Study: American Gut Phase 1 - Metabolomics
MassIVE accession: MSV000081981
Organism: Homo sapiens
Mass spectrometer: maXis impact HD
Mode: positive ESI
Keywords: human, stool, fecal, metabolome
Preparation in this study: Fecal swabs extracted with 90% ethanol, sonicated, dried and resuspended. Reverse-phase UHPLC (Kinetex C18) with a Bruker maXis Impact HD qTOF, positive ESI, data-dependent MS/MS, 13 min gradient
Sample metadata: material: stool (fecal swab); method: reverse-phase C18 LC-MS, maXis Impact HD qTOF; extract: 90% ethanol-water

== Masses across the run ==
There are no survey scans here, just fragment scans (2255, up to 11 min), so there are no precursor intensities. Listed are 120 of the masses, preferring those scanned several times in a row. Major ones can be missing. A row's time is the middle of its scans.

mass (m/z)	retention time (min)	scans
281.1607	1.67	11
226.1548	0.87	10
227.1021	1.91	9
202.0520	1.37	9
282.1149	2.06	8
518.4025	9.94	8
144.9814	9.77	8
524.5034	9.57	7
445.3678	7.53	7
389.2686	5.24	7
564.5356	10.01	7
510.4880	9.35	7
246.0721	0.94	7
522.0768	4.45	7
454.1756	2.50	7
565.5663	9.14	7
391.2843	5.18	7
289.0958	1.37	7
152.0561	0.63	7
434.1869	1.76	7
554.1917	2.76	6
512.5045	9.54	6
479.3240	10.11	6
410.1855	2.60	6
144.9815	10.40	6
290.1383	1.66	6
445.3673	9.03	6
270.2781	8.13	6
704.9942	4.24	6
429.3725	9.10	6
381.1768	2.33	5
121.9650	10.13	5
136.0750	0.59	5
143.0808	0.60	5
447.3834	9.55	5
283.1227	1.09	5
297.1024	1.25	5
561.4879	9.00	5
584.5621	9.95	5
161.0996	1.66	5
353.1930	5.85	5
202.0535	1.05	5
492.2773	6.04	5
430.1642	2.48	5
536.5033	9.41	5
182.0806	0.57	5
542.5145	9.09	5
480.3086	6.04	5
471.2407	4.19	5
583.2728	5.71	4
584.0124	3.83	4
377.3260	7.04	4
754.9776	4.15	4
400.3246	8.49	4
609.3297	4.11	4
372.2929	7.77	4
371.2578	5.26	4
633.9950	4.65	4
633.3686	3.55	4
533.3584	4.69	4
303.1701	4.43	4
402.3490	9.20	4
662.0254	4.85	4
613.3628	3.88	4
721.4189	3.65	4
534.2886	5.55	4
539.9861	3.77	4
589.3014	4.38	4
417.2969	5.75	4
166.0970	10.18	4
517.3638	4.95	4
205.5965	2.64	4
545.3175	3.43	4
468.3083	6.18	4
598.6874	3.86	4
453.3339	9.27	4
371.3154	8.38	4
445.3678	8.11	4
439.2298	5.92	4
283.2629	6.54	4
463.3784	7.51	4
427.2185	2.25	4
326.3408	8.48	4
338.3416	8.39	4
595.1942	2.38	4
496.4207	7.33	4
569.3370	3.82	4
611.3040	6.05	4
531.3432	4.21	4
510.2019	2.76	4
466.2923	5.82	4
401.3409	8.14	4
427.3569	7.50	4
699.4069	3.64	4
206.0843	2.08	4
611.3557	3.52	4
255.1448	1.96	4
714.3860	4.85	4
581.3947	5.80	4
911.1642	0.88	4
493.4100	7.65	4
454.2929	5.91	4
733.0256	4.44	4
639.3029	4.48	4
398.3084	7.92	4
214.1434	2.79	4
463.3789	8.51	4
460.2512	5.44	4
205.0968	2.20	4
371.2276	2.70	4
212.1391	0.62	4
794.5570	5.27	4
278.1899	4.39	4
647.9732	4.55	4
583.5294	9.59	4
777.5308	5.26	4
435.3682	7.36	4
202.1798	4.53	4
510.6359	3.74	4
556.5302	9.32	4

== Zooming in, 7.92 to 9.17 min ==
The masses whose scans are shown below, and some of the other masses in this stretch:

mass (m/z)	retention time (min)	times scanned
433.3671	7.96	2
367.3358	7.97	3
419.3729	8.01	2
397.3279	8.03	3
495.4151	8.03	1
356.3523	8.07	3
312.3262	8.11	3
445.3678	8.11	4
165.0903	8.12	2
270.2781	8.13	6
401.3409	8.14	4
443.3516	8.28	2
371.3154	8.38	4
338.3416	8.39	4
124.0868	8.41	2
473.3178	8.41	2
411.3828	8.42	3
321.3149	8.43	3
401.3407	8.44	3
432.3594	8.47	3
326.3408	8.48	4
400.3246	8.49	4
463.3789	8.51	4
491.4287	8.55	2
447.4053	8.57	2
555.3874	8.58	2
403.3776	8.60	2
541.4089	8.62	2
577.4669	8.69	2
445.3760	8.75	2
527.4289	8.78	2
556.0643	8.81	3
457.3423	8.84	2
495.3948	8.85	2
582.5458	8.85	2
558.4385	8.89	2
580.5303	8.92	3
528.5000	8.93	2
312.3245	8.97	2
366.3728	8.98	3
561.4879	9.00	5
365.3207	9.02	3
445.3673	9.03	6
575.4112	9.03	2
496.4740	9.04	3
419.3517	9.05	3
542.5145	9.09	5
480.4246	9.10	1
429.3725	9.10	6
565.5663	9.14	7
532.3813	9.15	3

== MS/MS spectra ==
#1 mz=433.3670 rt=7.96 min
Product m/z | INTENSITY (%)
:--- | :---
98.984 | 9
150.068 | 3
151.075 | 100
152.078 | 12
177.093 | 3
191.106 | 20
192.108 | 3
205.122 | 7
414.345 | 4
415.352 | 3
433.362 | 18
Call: Likely formula C28H48O3 ([M+H]+, ion C28H49O3+). Estimated probability 0.96.
Fragment ions: 433.362: precursor | 205.122: C13H17O2+ | 191.106: C12H15O2+ | 151.075: C9H11O2+

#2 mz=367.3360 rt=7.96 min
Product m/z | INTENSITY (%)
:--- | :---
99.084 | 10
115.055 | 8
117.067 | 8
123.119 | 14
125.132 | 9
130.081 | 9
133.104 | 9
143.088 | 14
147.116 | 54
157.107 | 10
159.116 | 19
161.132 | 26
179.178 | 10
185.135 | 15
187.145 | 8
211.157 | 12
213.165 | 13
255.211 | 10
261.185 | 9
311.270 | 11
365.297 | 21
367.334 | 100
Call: Tentative composition C27H43+.

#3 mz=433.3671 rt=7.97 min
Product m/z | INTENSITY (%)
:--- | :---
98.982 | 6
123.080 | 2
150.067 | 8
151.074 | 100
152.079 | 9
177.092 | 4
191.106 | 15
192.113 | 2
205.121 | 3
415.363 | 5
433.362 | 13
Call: Likely formula C28H48O3 ([M+H]+, ion C28H49O3+). Estimated probability 0.96. Class: Prenol lipids.
Fragment ions: 433.362: precursor | 191.106: C12H15O2+ | 177.092: C11H13O2+ | 151.074: C9H11O2+

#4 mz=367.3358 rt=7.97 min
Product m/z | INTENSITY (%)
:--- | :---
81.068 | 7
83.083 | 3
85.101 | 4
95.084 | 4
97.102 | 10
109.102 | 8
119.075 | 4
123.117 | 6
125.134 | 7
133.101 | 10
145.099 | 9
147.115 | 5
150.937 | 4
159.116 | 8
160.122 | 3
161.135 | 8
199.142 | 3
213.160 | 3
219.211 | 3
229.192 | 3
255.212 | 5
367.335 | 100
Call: Ion formula C27H43+; adduct and structure open. This scan alone may not settle the call.

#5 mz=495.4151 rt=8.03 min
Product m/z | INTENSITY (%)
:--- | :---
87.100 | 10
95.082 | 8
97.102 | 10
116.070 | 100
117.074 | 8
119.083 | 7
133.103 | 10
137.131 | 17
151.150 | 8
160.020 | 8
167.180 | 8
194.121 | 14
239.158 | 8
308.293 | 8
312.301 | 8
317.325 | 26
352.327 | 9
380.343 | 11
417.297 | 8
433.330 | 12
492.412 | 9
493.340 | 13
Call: Tentative composition C29H55N2O4+. Estimated probability 0.85.
Possible structures for C29H54N2O4 [M+H]+ (probability): 7% Calothrixamide B, CCCCCCC(C)C(CCCCCCCCC(C)C=CC=C(C)C(=O)NC(C)CO)OC(N)=O | 3% CCCCCCCCCCCCCCCCCC(=O)NC(CC(C)C)C(=O)N1CCCC1C(=O)O (in silico) | 90% other
Fragment ions: 380.343: C28H44+• | 308.293: C20H38NO+ | 167.180: C12H23+ | 137.131: C10H17+ | 116.070: C5H10NO2+ | 97.102: C7H13+

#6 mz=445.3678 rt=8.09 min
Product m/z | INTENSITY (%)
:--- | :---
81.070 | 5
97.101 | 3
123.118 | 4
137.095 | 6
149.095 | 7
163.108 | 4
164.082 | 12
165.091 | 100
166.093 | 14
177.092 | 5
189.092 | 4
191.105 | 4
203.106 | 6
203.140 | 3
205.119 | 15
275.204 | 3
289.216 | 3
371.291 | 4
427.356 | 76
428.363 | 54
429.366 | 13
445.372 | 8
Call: Ion formula C29H49O3+; adduct and structure open. Estimated probability 1.00.
Fragment ions: 428.363: C29H48O2+• | 427.356: C29H47O2+ | 203.106: C13H15O2+ | 191.105: C12H15O2+ | 165.091: C10H13O2+ | 164.082: C10H12O2+• | 149.095: C10H13O+ | 137.095: C9H13O+ | 81.070: C6H9+

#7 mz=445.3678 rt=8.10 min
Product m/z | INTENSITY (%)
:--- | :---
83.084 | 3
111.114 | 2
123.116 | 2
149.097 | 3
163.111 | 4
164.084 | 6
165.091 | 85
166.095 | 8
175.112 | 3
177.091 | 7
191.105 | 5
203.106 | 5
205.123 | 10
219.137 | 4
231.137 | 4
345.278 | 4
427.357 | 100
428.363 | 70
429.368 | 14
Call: Ion formula C29H49O3+; adduct and structure open. Estimated probability 1.00. Class: Prenol lipids.
Fragment ions: 428.363: C29H48O2+• | 427.357: C29H47O2+ | 345.278: C23H37O2+ | 231.137: C15H19O2+ | 219.137: C14H19O2+ | 205.123: C13H17O2+ | 203.106: C13H15O2+ | 191.105: C12H15O2+ | 177.091: C11H13O2+ | 165.091: C10H13O2+

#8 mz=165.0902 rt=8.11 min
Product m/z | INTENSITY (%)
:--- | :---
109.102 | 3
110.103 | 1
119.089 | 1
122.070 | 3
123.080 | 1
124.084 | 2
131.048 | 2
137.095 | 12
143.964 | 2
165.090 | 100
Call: Likely formula C10H12O2 ([M+H]+, ion C10H13O2+). Estimated probability 0.92.
Fragment ions: 165.090: precursor | 137.095: C9H13O+ | 131.048: C9H7O+ | 123.080: C8H11O+ | 109.102: C8H13+

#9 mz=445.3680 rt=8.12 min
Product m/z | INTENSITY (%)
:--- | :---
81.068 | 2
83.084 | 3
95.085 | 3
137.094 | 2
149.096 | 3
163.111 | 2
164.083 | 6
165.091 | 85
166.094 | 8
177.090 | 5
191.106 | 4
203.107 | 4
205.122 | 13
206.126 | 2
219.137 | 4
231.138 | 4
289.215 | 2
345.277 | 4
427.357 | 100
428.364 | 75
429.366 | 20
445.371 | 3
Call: Ion formula C29H49O3+; adduct and structure open. Estimated probability 1.00.
Fragment ions: 445.371: precursor | 428.364: C29H48O2+• | 427.357: C29H47O2+ | 345.277: C23H37O2+ | 205.122: C13H17O2+ | 177.090: C11H13O2+ | 165.091: C10H13O2+

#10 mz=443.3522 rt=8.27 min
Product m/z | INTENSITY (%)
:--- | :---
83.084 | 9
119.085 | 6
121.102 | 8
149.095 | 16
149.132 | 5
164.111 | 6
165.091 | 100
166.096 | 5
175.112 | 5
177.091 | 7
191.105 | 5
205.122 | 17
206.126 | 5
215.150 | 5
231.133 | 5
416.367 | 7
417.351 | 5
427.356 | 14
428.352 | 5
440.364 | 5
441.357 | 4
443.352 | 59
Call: Ion formula C29H47O3+; adduct and structure open. Estimated probability 0.95.
Possible structures (probability): 14% 13'-carboxy-alpha-tocopherol, Cc1c(C)c2c(c(C)c1O)CCC(C)(CCCC(C)CCCC(C)CCCC(C)C(=O)O)O2 as [M+H-H2O]+ | 8% CC(C)=CCCC(C)=CCCC(C)=CCCC(C)(O)CCc1c(C)c(O)c(C)c(C)c1O as [M+H]+ | 78% other
Fragment ions: 443.352: precursor | 205.122: C13H17O2+ | 191.105: C12H15O2+ | 177.091: C11H13O2+ | 175.112: C12H15O+ | 165.091: C10H13O2+ | 149.132: C11H17+ | 149.095: C10H13O+ | 121.102: C9H13+ | 119.085: C9H11+ | 83.084: C6H11+

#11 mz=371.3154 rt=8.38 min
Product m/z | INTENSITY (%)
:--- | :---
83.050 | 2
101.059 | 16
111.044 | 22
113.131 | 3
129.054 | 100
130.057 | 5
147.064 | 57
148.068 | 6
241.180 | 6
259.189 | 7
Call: [M+H]+ of Di(2-ethylhexyl) adipate (C22H42O4); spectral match. CCCCC(CC)COC(=O)CCCCC(=O)OCC(CC)CCCC.
Fragment ions: 259.189: C14H27O4+ | 241.180: C14H25O3+ | 147.064: C6H11O4+ | 129.054: C6H9O3+ | 111.044: C6H7O2+ | 101.059: C5H9O2+

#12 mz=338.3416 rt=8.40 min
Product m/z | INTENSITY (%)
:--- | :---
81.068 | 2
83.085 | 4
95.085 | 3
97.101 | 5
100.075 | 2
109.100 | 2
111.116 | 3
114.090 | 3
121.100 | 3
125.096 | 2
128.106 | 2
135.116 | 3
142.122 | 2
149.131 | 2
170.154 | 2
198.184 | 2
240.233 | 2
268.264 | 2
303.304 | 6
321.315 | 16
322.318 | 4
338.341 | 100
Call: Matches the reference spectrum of FA 22:1 amide: C22H43NO, ion [M+H]+. Double-bond position and branching are not determined.
Fragment ions: 338.341: precursor | 321.315: C22H41O+ | 303.304: C22H39+ | 268.264: C17H34NO+ | 240.233: C15H30NO+ | 198.184: C12H24NO+ | 170.154: C10H20NO+ | 149.131: C11H17+ | 142.122: C8H16NO+ | 135.116: C10H15+ | 128.106: C7H14NO+ | 125.096: C8H13O+ | 121.100: C9H13+ | 114.090: C6H12NO+ | 111.116: C8H15+ | 109.100: C8H13+ | 100.075: C5H10NO+ | 97.101: C7H13+ | 95.085: C7H11+ | 83.085: C6H11+

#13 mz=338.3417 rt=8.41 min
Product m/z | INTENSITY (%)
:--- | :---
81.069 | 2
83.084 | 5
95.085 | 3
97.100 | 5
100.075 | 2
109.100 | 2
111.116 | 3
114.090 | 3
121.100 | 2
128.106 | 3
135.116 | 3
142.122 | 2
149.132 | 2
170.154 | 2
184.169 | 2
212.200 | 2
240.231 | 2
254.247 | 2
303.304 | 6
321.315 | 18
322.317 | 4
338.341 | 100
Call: Lipid FA 22:1 amide (C22H43NO, [M+H]+), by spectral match.
Fragment ions: 338.341: precursor | 321.315: C22H41O+ | 303.304: C22H39+ | 254.247: C16H32NO+ | 240.231: C15H30NO+ | 212.200: C13H26NO+ | 184.169: C11H22NO+ | 170.154: C10H20NO+ | 149.132: C11H17+ | 142.122: C8H16NO+ | 135.116: C10H15+ | 128.106: C7H14NO+ | 121.100: C9H13+ | 114.090: C6H12NO+ | 111.116: C8H15+ | 109.100: C8H13+ | 100.075: C5H10NO+ | 97.100: C7H13+ | 95.085: C7H11+ | 83.084: C6H11+ | 81.069: C6H9+

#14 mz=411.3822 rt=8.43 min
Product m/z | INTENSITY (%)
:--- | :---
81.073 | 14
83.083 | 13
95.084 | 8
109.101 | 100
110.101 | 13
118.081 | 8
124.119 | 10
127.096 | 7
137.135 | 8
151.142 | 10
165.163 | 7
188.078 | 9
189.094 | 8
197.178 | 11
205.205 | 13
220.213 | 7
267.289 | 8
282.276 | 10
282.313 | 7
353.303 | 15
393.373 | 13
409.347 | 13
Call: Ion formula C26H51O3+; adduct and structure open. Estimated probability 0.93.
Fragment ions: 393.373: C26H49O2+ | 353.303: C22H41O3+ | 165.163: C12H21+ | 109.101: C8H13+

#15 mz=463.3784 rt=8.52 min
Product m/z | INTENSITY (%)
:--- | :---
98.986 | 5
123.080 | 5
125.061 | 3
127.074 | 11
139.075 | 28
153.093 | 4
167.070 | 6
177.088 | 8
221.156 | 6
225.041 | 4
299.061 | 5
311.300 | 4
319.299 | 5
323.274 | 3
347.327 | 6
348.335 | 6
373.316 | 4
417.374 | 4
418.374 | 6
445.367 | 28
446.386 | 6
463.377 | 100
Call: Ion formula C29H51O4+; adduct and structure open. Estimated probability 0.95.
Possible structures for C29H50O4 [M+H]+ (probability): 31% Alpha-Tocospiro A, CC(=O)C1(O)C(C)=C(C)C(=O)C12CCC(C)(CCCC(C)CCCC(C)CCCC(C)C)O2 | 9% CC(=O)C12OC(C)(CCCC(C)CCCC(C)CCCC(C)C)CCC1(O)C(=O)C(C)=C2C | 4% CC1=C(CCC(C)(O)CCCC(C)CCCC(C)CCCC(C)C)C(=O)C2(C)OC2(C)C1=O | 56% other
Fragment ions: 463.377: precursor | 445.367: C29H49O3+ | 417.374: C28H49O2+ | 319.299: C22H39O+ | 167.070: C9H11O3+ | 139.075: C8H11O2+ | 127.074: C7H11O2+ | 123.080: C8H11O+

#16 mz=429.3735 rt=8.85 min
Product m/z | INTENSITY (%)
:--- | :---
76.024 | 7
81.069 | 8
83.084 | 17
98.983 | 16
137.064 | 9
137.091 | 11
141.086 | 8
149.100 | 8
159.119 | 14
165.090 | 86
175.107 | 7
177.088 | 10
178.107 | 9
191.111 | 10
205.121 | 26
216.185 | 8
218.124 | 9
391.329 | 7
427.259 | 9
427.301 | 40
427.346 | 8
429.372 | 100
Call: Ion formula C29H49O2+; adduct and structure open. Estimated probability 0.94.
Fragment ions: 429.372: precursor | 205.121: C13H17O2+ | 165.090: C10H13O2+ | 83.084: C6H11+ | 81.069: C6H9+

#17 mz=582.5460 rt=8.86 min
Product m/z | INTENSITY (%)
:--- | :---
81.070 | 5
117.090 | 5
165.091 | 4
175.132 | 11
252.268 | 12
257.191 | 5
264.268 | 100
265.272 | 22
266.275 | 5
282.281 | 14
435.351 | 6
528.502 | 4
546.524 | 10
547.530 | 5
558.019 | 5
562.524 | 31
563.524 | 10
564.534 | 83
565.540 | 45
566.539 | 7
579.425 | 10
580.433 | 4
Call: Likely formula C36H71NO4 ([M+H]+, ion C36H72NO4+). Estimated probability 0.96.
Fragment ions: 564.534: C36H70NO3+ | 546.524: C36H68NO2+ | 264.268: C18H34N+ | 252.268: C17H34N+ | 175.132: C9H19O3+ | 117.090: C6H13O2+ | 81.070: C6H9+

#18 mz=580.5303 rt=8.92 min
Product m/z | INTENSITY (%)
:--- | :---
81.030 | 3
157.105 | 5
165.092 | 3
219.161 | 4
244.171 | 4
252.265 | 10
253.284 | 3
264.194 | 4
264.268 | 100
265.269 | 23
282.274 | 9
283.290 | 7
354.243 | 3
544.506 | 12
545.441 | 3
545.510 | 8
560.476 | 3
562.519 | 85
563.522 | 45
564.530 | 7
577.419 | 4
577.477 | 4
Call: Likely formula C36H69NO4 ([M+H]+, ion C36H70NO4+). Estimated probability 0.97.
Fragment ions: 562.519: C36H68NO3+ | 544.506: C36H66NO2+ | 264.268: C18H34N+

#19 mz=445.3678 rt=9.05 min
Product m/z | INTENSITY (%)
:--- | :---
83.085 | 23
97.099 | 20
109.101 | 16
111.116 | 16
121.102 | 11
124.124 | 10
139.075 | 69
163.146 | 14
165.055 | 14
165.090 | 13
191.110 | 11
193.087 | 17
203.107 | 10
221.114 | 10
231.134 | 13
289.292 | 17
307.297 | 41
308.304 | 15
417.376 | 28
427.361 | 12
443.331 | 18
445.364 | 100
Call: Ion formula C29H49O3+; adduct and structure open. Estimated probability 0.96.
Fragment ions: 445.364: precursor | 307.297: C21H39O+ | 203.107: C13H15O2+ | 193.087: C11H13O3+ | 165.090: C10H13O2+ | 165.055: C9H9O3+ | 139.075: C8H11O2+ | 111.116: C8H15+ | 109.101: C8H13+ | 83.085: C6H11+

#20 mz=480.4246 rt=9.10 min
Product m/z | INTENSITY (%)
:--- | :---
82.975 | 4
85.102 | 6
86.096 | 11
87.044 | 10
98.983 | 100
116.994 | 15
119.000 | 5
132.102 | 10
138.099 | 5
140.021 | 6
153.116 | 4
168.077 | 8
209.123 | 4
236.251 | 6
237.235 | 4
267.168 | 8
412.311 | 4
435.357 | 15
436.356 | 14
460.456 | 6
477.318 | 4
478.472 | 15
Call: Small ions: 132.102 C6H14NO2+, 87.044 C4H7O2+, 86.096 C5H12N+.

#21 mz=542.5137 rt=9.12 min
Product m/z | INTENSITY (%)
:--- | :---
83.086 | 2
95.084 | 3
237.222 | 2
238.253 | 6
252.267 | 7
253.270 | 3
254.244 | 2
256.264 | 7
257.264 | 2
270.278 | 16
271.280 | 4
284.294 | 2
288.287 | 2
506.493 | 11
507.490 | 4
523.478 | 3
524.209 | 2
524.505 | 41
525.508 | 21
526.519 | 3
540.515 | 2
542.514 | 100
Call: Likely formula C33H67NO4 ([M+H]+, ion C33H68NO4+). Estimated probability 0.95. Class: Sphingolipids.
Fragment ions: 542.514: precursor | 524.505: C33H66NO3+ | 506.493: C33H64NO2+ | 284.294: C18H38NO+ | 270.278: C17H36NO+ | 256.264: C16H34NO+ | 252.267: C17H34N+ | 238.253: C16H32N+ | 237.222: C16H29O+ | 83.086: C6H11+

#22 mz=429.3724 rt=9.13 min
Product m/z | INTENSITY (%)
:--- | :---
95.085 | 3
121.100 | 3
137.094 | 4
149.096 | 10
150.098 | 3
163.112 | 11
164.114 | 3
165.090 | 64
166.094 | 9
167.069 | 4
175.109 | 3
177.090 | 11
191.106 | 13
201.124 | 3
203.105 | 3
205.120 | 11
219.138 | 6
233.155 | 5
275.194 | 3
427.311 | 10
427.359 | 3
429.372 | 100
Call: Ion formula C29H49O2+; adduct and structure open. Estimated probability 0.98.
Possible structures for C29H48O2 [M+H]+ (probability): 26% Cc1c(C)c2c(c(C)c1O)CCC(C)(C=CCC(C)CCCC(C)CCCC(C)C)O2 | 74% other
Fragment ions: 429.372: precursor | 219.138: C14H19O2+ | 191.106: C12H15O2+ | 177.090: C11H13O2+ | 165.090: C10H13O2+ | 163.112: C11H15O+ | 149.096: C10H13O+ | 121.100: C9H13+ | 95.085: C7H11+

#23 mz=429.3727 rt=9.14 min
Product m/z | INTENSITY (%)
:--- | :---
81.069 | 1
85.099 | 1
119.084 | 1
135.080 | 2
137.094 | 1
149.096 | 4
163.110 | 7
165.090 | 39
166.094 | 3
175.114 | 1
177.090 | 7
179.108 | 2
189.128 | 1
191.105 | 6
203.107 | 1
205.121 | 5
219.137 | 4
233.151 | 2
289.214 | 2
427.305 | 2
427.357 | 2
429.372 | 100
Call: Ion formula C29H49O2+; adduct and structure open. Estimated probability 0.99.
Fragment ions: 429.372: precursor | 219.137: C14H19O2+ | 205.121: C13H17O2+ | 191.105: C12H15O2+ | 177.090: C11H13O2+ | 165.090: C10H13O2+ | 163.110: C11H15O+ | 149.096: C10H13O+ | 135.080: C9H11O+

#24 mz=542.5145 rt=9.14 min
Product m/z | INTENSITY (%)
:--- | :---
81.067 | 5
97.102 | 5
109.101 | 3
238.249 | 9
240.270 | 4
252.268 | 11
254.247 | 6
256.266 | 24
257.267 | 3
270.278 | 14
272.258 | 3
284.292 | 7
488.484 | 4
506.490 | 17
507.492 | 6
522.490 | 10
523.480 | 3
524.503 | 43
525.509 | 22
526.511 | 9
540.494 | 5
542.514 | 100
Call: Likely formula C33H67NO4 ([M+H]+, ion C33H68NO4+). Estimated probability 0.91. Class: Sphingolipids.
Fragment ions: 542.514: precursor | 524.503: C33H66NO3+ | 506.490: C33H64NO2+ | 488.484: C33H62NO+ | 272.258: C16H34NO2+ | 270.278: C17H36NO+ | 254.247: C16H32NO+ | 252.268: C17H34N+ | 109.101: C8H13+ | 97.102: C7H13+

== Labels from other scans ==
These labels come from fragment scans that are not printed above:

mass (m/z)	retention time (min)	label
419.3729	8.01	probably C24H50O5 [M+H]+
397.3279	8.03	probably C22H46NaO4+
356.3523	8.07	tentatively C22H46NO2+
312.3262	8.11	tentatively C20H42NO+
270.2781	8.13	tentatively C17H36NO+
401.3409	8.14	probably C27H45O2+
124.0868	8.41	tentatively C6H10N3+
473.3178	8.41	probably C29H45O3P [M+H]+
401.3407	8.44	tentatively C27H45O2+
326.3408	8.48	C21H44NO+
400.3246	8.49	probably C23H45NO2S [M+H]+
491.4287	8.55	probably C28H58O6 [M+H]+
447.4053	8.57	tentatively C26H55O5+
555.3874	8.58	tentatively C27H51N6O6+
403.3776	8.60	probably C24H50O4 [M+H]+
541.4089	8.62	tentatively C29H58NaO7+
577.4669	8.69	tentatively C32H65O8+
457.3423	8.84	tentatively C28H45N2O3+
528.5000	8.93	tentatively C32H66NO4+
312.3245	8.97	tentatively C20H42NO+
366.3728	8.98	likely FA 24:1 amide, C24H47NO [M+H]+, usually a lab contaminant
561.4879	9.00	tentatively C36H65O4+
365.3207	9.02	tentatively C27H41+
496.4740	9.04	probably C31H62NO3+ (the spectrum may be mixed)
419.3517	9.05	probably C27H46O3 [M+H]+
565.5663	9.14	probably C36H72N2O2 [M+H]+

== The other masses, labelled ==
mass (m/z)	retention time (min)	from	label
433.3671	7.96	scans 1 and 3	probably C28H48O3 [M+H]+
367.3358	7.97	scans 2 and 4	tentatively C27H43+
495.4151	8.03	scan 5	tentatively C29H55N2O4+
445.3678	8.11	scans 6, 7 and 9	C29H49O3+
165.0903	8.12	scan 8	probably C10H12O2 [M+H]+
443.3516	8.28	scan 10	C29H47O3+
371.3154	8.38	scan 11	putatively Di(2-ethylhexyl) adipate, C22H42O4 [M+H]+, usually a lab contaminant
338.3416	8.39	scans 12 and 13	putatively FA 22:1 amide, C22H43NO [M+H]+, usually a lab contaminant
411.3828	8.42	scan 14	C26H51O3+
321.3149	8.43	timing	probably [M+H-NH3]+ of the molecule that gives 338.3416 (putatively FA 22:1 amide), usually a lab contaminant
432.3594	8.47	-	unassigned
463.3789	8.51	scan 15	C29H51O4+
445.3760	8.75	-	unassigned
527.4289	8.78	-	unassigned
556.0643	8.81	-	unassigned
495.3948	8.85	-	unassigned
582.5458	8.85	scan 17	probably C36H71NO4 [M+H]+
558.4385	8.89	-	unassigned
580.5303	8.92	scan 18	probably C36H69NO4 [M+H]+
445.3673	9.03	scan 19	C29H49O3+
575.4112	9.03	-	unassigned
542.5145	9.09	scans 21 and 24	probably C33H67NO4 [M+H]+
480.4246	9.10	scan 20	unassigned
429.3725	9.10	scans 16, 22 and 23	C29H49O2+
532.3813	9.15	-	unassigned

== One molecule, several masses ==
- At 8.39 min, 2 masses probably come from one molecule, putatively FA 22:1 amide (C22H43NO), usually a lab contaminant: 338.3416 [M+H]+ and 321.3149 [M+H-NH3]+.